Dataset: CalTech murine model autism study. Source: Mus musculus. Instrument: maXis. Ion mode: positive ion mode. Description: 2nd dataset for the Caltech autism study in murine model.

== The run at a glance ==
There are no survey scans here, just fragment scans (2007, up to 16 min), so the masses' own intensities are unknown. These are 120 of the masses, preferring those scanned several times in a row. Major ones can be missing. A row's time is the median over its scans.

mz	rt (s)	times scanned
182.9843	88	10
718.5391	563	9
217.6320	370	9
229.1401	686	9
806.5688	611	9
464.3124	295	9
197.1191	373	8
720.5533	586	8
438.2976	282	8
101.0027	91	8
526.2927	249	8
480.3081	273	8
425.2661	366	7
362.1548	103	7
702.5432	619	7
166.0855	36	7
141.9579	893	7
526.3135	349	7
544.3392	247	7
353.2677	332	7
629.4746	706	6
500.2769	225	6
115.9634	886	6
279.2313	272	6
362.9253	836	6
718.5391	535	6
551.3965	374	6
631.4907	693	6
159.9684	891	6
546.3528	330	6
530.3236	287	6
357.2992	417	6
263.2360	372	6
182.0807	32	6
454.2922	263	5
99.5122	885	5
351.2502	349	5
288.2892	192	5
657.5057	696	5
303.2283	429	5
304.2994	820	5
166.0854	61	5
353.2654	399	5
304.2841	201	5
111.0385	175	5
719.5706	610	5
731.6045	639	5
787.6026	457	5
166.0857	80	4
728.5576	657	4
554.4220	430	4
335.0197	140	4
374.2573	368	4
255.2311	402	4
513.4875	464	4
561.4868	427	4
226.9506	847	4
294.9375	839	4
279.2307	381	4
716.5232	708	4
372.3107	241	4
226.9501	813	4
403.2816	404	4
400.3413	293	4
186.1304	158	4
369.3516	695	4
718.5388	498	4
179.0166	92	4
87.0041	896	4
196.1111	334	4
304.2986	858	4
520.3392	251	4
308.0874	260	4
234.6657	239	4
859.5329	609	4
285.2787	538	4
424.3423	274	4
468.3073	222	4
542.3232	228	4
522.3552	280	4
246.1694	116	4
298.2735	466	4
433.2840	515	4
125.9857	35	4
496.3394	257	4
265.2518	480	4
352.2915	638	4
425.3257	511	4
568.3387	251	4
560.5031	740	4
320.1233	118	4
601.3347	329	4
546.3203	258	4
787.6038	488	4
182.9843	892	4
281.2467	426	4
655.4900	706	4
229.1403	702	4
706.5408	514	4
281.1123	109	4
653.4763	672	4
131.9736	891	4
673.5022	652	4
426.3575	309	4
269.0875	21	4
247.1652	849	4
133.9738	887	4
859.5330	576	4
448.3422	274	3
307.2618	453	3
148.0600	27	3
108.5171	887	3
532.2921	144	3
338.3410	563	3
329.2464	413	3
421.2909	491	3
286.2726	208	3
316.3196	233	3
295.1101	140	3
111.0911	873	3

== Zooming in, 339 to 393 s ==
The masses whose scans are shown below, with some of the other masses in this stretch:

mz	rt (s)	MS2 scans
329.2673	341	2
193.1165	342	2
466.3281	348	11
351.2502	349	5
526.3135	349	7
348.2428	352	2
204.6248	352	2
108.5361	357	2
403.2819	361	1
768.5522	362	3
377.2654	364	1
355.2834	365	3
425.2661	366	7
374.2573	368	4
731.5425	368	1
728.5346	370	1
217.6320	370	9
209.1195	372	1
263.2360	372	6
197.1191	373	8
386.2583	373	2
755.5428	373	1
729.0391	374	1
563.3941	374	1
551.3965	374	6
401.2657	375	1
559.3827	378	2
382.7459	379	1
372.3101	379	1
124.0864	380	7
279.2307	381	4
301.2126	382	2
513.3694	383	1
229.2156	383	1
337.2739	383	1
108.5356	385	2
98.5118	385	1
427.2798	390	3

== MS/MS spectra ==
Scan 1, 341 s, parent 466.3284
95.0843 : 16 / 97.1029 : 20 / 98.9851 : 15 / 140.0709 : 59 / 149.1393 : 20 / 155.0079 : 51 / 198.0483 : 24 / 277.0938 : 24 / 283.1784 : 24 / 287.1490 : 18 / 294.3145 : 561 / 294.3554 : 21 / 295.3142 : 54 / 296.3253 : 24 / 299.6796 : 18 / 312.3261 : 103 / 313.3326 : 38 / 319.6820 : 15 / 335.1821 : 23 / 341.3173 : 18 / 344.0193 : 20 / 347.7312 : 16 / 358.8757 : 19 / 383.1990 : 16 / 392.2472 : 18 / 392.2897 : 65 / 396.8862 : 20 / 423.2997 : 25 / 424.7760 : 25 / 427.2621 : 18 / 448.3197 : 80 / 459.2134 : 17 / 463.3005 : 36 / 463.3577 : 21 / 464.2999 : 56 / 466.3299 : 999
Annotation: Likely formula C23H48NO6P ([M+H]+, ion C23H49NO6P+). Class: Glycerophospholipids.
Possible structures for C23H48NO6P [M+H]+ (probability):
  CCCCCCCCC=CCCCCCCCCNCCOP(=O)(O)OCC(O)CO (in silico) (0.09)
  not listed (0.91)
Peaks:
  466.3299 C23H49NO6P+ precursor
  448.3197 C23H47NO5P+
  392.2897 C20H43NO4P+
  312.3261 C20H42NO+
  294.3145 C20H40N+
  140.0709 C7H10NO2+

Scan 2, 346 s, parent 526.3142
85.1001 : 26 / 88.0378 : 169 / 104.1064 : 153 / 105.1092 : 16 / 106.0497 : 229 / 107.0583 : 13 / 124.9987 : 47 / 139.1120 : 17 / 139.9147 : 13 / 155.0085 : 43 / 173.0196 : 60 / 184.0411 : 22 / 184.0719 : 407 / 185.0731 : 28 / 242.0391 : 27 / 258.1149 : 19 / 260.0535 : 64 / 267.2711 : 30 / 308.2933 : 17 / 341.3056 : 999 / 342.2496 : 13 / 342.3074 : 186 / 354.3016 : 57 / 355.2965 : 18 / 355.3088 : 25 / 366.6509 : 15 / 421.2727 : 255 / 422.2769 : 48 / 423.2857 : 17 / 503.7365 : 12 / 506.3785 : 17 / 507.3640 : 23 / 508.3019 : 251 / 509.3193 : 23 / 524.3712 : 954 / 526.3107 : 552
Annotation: Lipid LPS 18:0 (C24H48NO9P, [M+H]+); chains and positions are not fixed.
Peaks:
  526.3107 C24H49NO9P+ precursor
  508.3019 C24H47NO8P+
  421.2727 C21H42O6P+
  354.3016 C21H40NO3+
  341.3056 C21H41O3+
  184.0719 C5H15NO4P+
  173.0196 C3H10O6P+
  124.9987 C2H6O4P+
  106.0497 C3H8NO3+
  104.1064 C5H14NO+

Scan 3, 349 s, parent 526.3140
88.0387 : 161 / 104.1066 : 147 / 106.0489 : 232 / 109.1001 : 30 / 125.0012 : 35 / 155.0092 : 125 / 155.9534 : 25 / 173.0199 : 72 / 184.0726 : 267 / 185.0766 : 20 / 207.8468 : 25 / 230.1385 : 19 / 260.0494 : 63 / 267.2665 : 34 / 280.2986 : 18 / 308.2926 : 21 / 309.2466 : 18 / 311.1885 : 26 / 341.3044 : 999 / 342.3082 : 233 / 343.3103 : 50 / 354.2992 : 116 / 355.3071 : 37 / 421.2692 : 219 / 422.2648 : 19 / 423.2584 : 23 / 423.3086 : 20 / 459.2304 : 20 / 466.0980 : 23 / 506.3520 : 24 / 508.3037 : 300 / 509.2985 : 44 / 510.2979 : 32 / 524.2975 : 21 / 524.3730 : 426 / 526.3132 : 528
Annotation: Lipid LPS 18:0 (C24H48NO9P, [M+H]+); chains and positions are not fixed.
Peaks:
  526.3132 C24H49NO9P+ precursor
  508.3037 C24H47NO8P+
  421.2692 C21H42O6P+
  354.2992 C21H40NO3+
  341.3044 C21H41O3+
  184.0726 C5H15NO4P+
  173.0199 C3H10O6P+
  155.0092 C3H8O5P+
  106.0489 C3H8NO3+
  104.1066 C5H14NO+
  88.0387 C3H6NO2+

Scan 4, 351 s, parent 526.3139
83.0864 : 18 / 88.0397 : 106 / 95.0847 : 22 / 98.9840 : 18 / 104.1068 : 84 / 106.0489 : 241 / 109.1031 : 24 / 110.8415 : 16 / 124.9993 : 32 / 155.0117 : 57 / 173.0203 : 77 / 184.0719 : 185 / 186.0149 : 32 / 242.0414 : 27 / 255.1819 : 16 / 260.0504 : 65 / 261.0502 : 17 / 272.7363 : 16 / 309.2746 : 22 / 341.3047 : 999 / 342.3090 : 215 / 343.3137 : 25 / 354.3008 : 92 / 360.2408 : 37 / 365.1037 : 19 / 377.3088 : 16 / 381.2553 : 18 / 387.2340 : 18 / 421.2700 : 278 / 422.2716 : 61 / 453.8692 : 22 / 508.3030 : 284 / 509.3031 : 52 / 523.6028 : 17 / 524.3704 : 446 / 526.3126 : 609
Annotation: Lipid LPS 18:0 (C24H48NO9P, [M+H]+); chains and positions are not fixed.
Peaks:
  526.3126 C24H49NO9P+ precursor
  508.3030 C24H47NO8P+
  421.2700 C21H42O6P+
  354.3008 C21H40NO3+
  341.3047 C21H41O3+
  184.0719 C5H15NO4P+
  173.0203 C3H10O6P+
  106.0489 C3H8NO3+
  104.1068 C5H14NO+
  88.0397 C3H6NO2+

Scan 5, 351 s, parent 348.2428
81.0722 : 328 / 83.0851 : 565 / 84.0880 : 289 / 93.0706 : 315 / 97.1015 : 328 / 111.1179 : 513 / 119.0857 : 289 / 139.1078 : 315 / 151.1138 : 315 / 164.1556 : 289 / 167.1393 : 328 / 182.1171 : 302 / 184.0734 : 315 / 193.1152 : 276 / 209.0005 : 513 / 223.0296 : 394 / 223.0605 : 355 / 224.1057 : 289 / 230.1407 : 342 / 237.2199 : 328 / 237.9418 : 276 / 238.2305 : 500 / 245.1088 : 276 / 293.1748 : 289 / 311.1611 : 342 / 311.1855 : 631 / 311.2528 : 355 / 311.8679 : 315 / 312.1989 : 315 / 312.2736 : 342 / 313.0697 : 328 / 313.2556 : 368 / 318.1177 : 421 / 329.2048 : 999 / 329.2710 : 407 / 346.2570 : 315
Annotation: Fragments with one fitting formula: 119.0857 C9H11+, 111.1179 C8H15+, 97.1015 C7H13+, 93.0706 C7H9+, 83.0851 C6H11+. No confident formula. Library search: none.

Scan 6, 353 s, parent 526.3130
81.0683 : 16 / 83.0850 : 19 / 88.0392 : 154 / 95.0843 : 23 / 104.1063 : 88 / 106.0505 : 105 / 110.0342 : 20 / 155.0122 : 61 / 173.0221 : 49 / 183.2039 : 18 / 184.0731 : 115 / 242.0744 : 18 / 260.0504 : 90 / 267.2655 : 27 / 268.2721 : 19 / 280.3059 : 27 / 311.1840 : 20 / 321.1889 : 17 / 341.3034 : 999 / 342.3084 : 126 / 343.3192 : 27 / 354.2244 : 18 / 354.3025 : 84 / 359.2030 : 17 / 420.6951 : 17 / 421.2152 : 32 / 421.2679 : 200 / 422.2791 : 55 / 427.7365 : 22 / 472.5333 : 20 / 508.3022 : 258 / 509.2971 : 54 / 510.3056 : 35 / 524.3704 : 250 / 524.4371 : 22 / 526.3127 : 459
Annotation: Lipid LPS 18:0 (C24H48NO9P, [M+H]+); chains and positions are not fixed.
Peaks:
  526.3127 C24H49NO9P+ precursor
  508.3022 C24H47NO8P+
  421.2679 C21H42O6P+
  354.3025 C21H40NO3+
  341.3034 C21H41O3+
  184.0731 C5H15NO4P+
  106.0505 C3H8NO3+
  104.1063 C5H14NO+
  88.0392 C3H6NO2+

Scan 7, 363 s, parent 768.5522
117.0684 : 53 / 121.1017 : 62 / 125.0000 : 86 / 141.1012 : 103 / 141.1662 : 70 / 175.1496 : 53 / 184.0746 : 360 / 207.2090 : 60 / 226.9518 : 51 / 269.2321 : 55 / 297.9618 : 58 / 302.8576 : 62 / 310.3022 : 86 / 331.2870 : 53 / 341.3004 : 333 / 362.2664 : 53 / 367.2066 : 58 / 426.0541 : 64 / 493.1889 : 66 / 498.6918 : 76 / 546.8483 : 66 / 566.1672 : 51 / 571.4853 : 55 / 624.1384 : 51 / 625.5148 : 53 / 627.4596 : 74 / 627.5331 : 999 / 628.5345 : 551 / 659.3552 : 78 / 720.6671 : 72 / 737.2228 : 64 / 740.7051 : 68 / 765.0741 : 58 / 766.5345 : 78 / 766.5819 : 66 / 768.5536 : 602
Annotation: Composition C43H79NO8P+; not identified further. Class: Glycerophospholipids.
Peaks:
  768.5536 C43H79NO8P+ precursor
  627.5331 C41H71O4+
  367.2066 C27H27O+
  362.2664 C22H36NO3+
  207.2090 C15H27+
  125.0000 C2H6O4P+
  121.1017 C9H13+
  117.0684 C9H9+

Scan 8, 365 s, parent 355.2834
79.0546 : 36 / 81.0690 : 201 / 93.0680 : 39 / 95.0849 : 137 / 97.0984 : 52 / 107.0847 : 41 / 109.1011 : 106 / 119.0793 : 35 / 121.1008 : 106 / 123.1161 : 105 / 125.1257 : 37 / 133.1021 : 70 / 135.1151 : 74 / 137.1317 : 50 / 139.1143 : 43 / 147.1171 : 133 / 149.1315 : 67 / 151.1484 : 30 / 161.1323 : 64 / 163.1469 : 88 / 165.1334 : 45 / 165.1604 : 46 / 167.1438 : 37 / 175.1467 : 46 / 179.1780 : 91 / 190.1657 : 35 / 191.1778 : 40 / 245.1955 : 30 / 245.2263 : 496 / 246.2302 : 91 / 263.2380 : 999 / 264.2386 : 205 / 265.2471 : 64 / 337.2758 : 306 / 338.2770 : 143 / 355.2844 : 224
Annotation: [M+H]+ of C21H38O4. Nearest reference: MG 18:2; the fit is partial. The chain is known only by its carbons and double bonds. Belongs to monoacylglycerol.
Peaks:
  355.2844 C21H39O4+ precursor
  337.2758 C21H37O3+
  263.2380 C18H31O+
  245.2263 C18H29+
  179.1780 C13H23+
  175.1467 C13H19+
  163.1469 C12H19+
  161.1323 C12H17+
  151.1484 C11H19+
  149.1315 C11H17+
  147.1171 C11H15+
  137.1317 C10H17+
  133.1021 C10H13+
  123.1161 C9H15+
  121.1008 C9H13+
  109.1011 C8H13+
  107.0847 C8H11+
  95.0849 C7H11+
  81.0690 C6H9+
  79.0546 C6H7+

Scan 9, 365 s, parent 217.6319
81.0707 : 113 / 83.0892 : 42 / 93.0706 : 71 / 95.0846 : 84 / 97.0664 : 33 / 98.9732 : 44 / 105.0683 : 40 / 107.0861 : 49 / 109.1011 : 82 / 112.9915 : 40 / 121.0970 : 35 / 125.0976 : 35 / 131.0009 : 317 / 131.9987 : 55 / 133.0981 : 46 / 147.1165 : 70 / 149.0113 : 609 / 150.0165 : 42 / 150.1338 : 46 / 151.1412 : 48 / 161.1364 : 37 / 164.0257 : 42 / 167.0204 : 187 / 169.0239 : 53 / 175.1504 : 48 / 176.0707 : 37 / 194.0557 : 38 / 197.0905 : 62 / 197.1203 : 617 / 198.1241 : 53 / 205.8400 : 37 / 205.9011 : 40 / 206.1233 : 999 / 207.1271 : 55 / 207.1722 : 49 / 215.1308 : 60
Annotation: No confident formula. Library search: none.

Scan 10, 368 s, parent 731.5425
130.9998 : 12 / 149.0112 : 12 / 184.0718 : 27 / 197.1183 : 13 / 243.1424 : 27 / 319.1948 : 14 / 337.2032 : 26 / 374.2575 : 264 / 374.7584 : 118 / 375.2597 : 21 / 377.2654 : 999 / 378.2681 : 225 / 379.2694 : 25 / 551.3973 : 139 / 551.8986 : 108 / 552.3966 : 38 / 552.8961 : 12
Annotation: Comes out with scan 8, and together they fit one molecule, C21H38O4, as [M+H]+ there and [2M+Na]+ here. So this ion is probably C42H76NaO8+.
Peaks:
  551.3973 C32H55O7+

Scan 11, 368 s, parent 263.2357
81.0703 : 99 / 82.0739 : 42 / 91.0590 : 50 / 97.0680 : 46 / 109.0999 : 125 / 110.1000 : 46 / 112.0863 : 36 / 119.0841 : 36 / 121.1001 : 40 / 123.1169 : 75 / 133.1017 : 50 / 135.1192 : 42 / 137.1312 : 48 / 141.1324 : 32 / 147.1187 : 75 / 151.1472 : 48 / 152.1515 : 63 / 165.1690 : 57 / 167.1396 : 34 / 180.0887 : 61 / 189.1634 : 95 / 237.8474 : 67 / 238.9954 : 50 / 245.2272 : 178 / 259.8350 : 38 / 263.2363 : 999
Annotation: Composition C18H31O+; not identified further. Possibly formed in the source.
Peaks:
  263.2363 C18H31O+ precursor
  245.2272 C18H29+
  189.1634 C14H21+
  151.1472 C11H19+
  137.1312 C10H17+
  133.1017 C10H13+
  123.1169 C9H15+
  121.1001 C9H13+
  119.0841 C9H11+
  109.0999 C8H13+
  81.0703 C6H9+

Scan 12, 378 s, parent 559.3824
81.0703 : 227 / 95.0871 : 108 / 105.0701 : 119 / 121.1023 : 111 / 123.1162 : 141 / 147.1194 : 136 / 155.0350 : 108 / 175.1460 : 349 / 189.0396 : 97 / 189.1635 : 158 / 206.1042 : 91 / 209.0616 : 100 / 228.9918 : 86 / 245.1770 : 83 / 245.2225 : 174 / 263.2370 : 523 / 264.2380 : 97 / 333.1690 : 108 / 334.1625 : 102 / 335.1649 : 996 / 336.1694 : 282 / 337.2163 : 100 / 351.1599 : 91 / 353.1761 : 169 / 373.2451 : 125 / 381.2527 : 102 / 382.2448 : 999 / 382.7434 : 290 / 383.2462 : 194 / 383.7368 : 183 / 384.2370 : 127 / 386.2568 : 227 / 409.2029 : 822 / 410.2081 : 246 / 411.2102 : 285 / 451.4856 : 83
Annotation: Fragments with one fitting formula: 123.1162 C9H15+, 105.0701 C8H9+, 81.0703 C6H9+. No confident formula. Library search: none.

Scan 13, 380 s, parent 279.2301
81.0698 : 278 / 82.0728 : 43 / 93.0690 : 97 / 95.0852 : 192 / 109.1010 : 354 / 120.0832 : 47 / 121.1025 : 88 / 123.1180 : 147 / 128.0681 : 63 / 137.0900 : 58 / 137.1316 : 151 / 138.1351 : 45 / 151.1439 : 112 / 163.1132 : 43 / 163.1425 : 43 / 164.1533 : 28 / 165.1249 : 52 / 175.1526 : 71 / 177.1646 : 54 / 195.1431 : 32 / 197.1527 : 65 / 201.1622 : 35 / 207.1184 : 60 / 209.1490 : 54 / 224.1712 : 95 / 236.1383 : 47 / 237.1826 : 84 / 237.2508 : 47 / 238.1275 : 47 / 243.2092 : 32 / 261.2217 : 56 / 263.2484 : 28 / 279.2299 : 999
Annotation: Composition C18H31O2+; not identified further. Class: Fatty Acyls.
Peaks:
  279.2299 C18H31O2+ precursor
  261.2217 C18H29O+
  243.2092 C18H27+
  237.1826 C15H25O2+
  201.1622 C15H21+
  197.1527 C12H21O2+
  177.1646 C13H21+
  137.1316 C10H17+
  109.1010 C8H13+
  95.0852 C7H11+
  93.0690 C7H9+
  81.0698 C6H9+

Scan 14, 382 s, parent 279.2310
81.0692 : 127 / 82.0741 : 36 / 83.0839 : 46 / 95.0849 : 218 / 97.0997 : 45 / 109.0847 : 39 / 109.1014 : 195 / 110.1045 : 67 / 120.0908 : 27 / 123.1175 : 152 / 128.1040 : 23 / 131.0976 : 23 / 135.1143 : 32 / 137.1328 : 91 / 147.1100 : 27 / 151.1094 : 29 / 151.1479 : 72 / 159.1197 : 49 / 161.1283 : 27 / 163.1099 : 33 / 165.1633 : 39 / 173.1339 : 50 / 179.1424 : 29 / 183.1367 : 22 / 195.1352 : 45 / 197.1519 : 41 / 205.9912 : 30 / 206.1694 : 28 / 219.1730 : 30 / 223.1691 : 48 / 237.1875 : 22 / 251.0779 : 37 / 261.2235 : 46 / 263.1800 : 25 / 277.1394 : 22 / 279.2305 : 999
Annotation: A weak lead: FA 18:3, C18H30O2, [M+H]+.
Peaks:
  279.2305 C18H31O2+ precursor
  223.1691 C14H23O2+
  219.1730 C15H23O+
  197.1519 C12H21O2+
  183.1367 C11H19O2+
  179.1424 C12H19O+
  165.1633 C12H21+
  151.1479 C11H19+
  137.1328 C10H17+
  123.1175 C9H15+
  109.1014 C8H13+
  97.0997 C7H13+
  95.0849 C7H11+
  81.0692 C6H9+

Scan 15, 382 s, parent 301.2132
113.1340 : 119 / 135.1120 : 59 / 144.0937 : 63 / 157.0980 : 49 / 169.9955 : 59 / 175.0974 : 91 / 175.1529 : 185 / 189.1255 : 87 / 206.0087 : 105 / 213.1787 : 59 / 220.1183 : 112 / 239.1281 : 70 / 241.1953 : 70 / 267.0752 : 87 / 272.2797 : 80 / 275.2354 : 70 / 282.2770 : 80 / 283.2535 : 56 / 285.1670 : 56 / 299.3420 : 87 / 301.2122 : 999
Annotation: Appears at about the same time as scan 14, and together they fit one molecule, C18H30O2, as [M+H]+ there and [M+Na]+ here. So this ion is probably C18H30NaO2+.

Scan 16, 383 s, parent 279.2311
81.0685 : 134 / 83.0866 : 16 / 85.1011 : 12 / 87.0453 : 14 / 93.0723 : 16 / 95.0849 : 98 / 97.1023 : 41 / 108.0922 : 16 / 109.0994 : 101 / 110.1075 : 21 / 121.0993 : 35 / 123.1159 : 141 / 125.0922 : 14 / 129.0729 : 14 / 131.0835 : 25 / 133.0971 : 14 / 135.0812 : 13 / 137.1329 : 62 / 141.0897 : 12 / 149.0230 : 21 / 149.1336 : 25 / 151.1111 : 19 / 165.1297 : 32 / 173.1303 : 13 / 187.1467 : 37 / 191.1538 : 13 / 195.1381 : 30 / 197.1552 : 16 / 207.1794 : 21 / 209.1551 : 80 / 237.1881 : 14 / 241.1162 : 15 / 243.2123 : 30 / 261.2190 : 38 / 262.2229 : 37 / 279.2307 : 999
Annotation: Likely formula C18H30O2 ([M+H]+, ion C18H31O2+).
Peaks:
  279.2307 C18H31O2+ precursor
  261.2190 C18H29O+
  243.2123 C18H27+
  195.1381 C12H19O2+
  151.1111 C10H15O+
  141.0897 C8H13O2+
  137.1329 C10H17+
  135.0812 C9H11O+
  123.1159 C9H15+
  97.1023 C7H13+
  95.0849 C7H11+
  85.1011 C6H13+
  83.0866 C6H11+
  81.0685 C6H9+

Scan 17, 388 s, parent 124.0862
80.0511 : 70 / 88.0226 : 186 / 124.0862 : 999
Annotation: Composition C6H10N3+; not identified further. This scan alone may not settle the call.

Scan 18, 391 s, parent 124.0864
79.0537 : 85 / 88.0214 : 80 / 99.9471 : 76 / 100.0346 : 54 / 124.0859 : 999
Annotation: Likely formula C6H9N3 ([M+H]+, ion C6H10N3+).

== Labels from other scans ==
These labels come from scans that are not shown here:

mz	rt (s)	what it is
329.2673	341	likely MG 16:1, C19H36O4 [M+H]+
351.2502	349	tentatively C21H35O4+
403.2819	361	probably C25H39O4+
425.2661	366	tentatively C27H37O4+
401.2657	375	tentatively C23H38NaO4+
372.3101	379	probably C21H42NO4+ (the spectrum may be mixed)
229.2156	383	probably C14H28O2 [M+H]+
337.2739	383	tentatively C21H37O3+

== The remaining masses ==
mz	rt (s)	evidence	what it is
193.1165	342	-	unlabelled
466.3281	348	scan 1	probably C23H48NO6P [M+H]+
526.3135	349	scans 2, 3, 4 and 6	LPS 18:0, C24H48NO9P [M+H]+
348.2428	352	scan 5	unlabelled
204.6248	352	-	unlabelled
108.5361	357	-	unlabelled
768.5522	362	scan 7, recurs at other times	C43H79NO8P+ (perhaps background, or a peak's tail)
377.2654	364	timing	probably [M+Na]+ of the molecule that gives 355.2834 (tentatively MG 18:2 or an isomer)
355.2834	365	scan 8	tentatively MG 18:2 or an isomer, C21H38O4 [M+H]+
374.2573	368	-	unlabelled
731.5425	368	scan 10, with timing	probably [2M+Na]+ of the molecule that gives 355.2834 (tentatively MG 18:2 or an isomer)
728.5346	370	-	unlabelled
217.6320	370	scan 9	unlabelled
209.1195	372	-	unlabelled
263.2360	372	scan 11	C18H31O+
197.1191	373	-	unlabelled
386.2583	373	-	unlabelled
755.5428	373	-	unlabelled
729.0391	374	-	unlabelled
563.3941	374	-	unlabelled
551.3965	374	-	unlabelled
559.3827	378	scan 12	unlabelled
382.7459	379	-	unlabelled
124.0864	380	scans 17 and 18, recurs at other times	probably C6H9N3 [M+H]+ (perhaps background, or a peak's tail)
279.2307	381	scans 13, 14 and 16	tentatively FA 18:3, C18H30O2 [M+H]+
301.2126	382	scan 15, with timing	probably [M+Na]+ of the molecule that gives 279.2307 (tentatively FA 18:3)
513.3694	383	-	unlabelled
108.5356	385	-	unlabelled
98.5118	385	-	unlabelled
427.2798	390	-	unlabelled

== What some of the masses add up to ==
- At 365 s, 3 masses probably come from one molecule, tentatively MG 18:2 or an isomer (C21H38O4): 355.2834 [M+H]+, 377.2654 [M+Na]+ and 731.5425 [2M+Na]+.
- At 381 s, 2 masses probably come from one molecule, tentatively FA 18:3 (C18H30O2): 279.2307 [M+H]+ and 301.2126 [M+Na]+.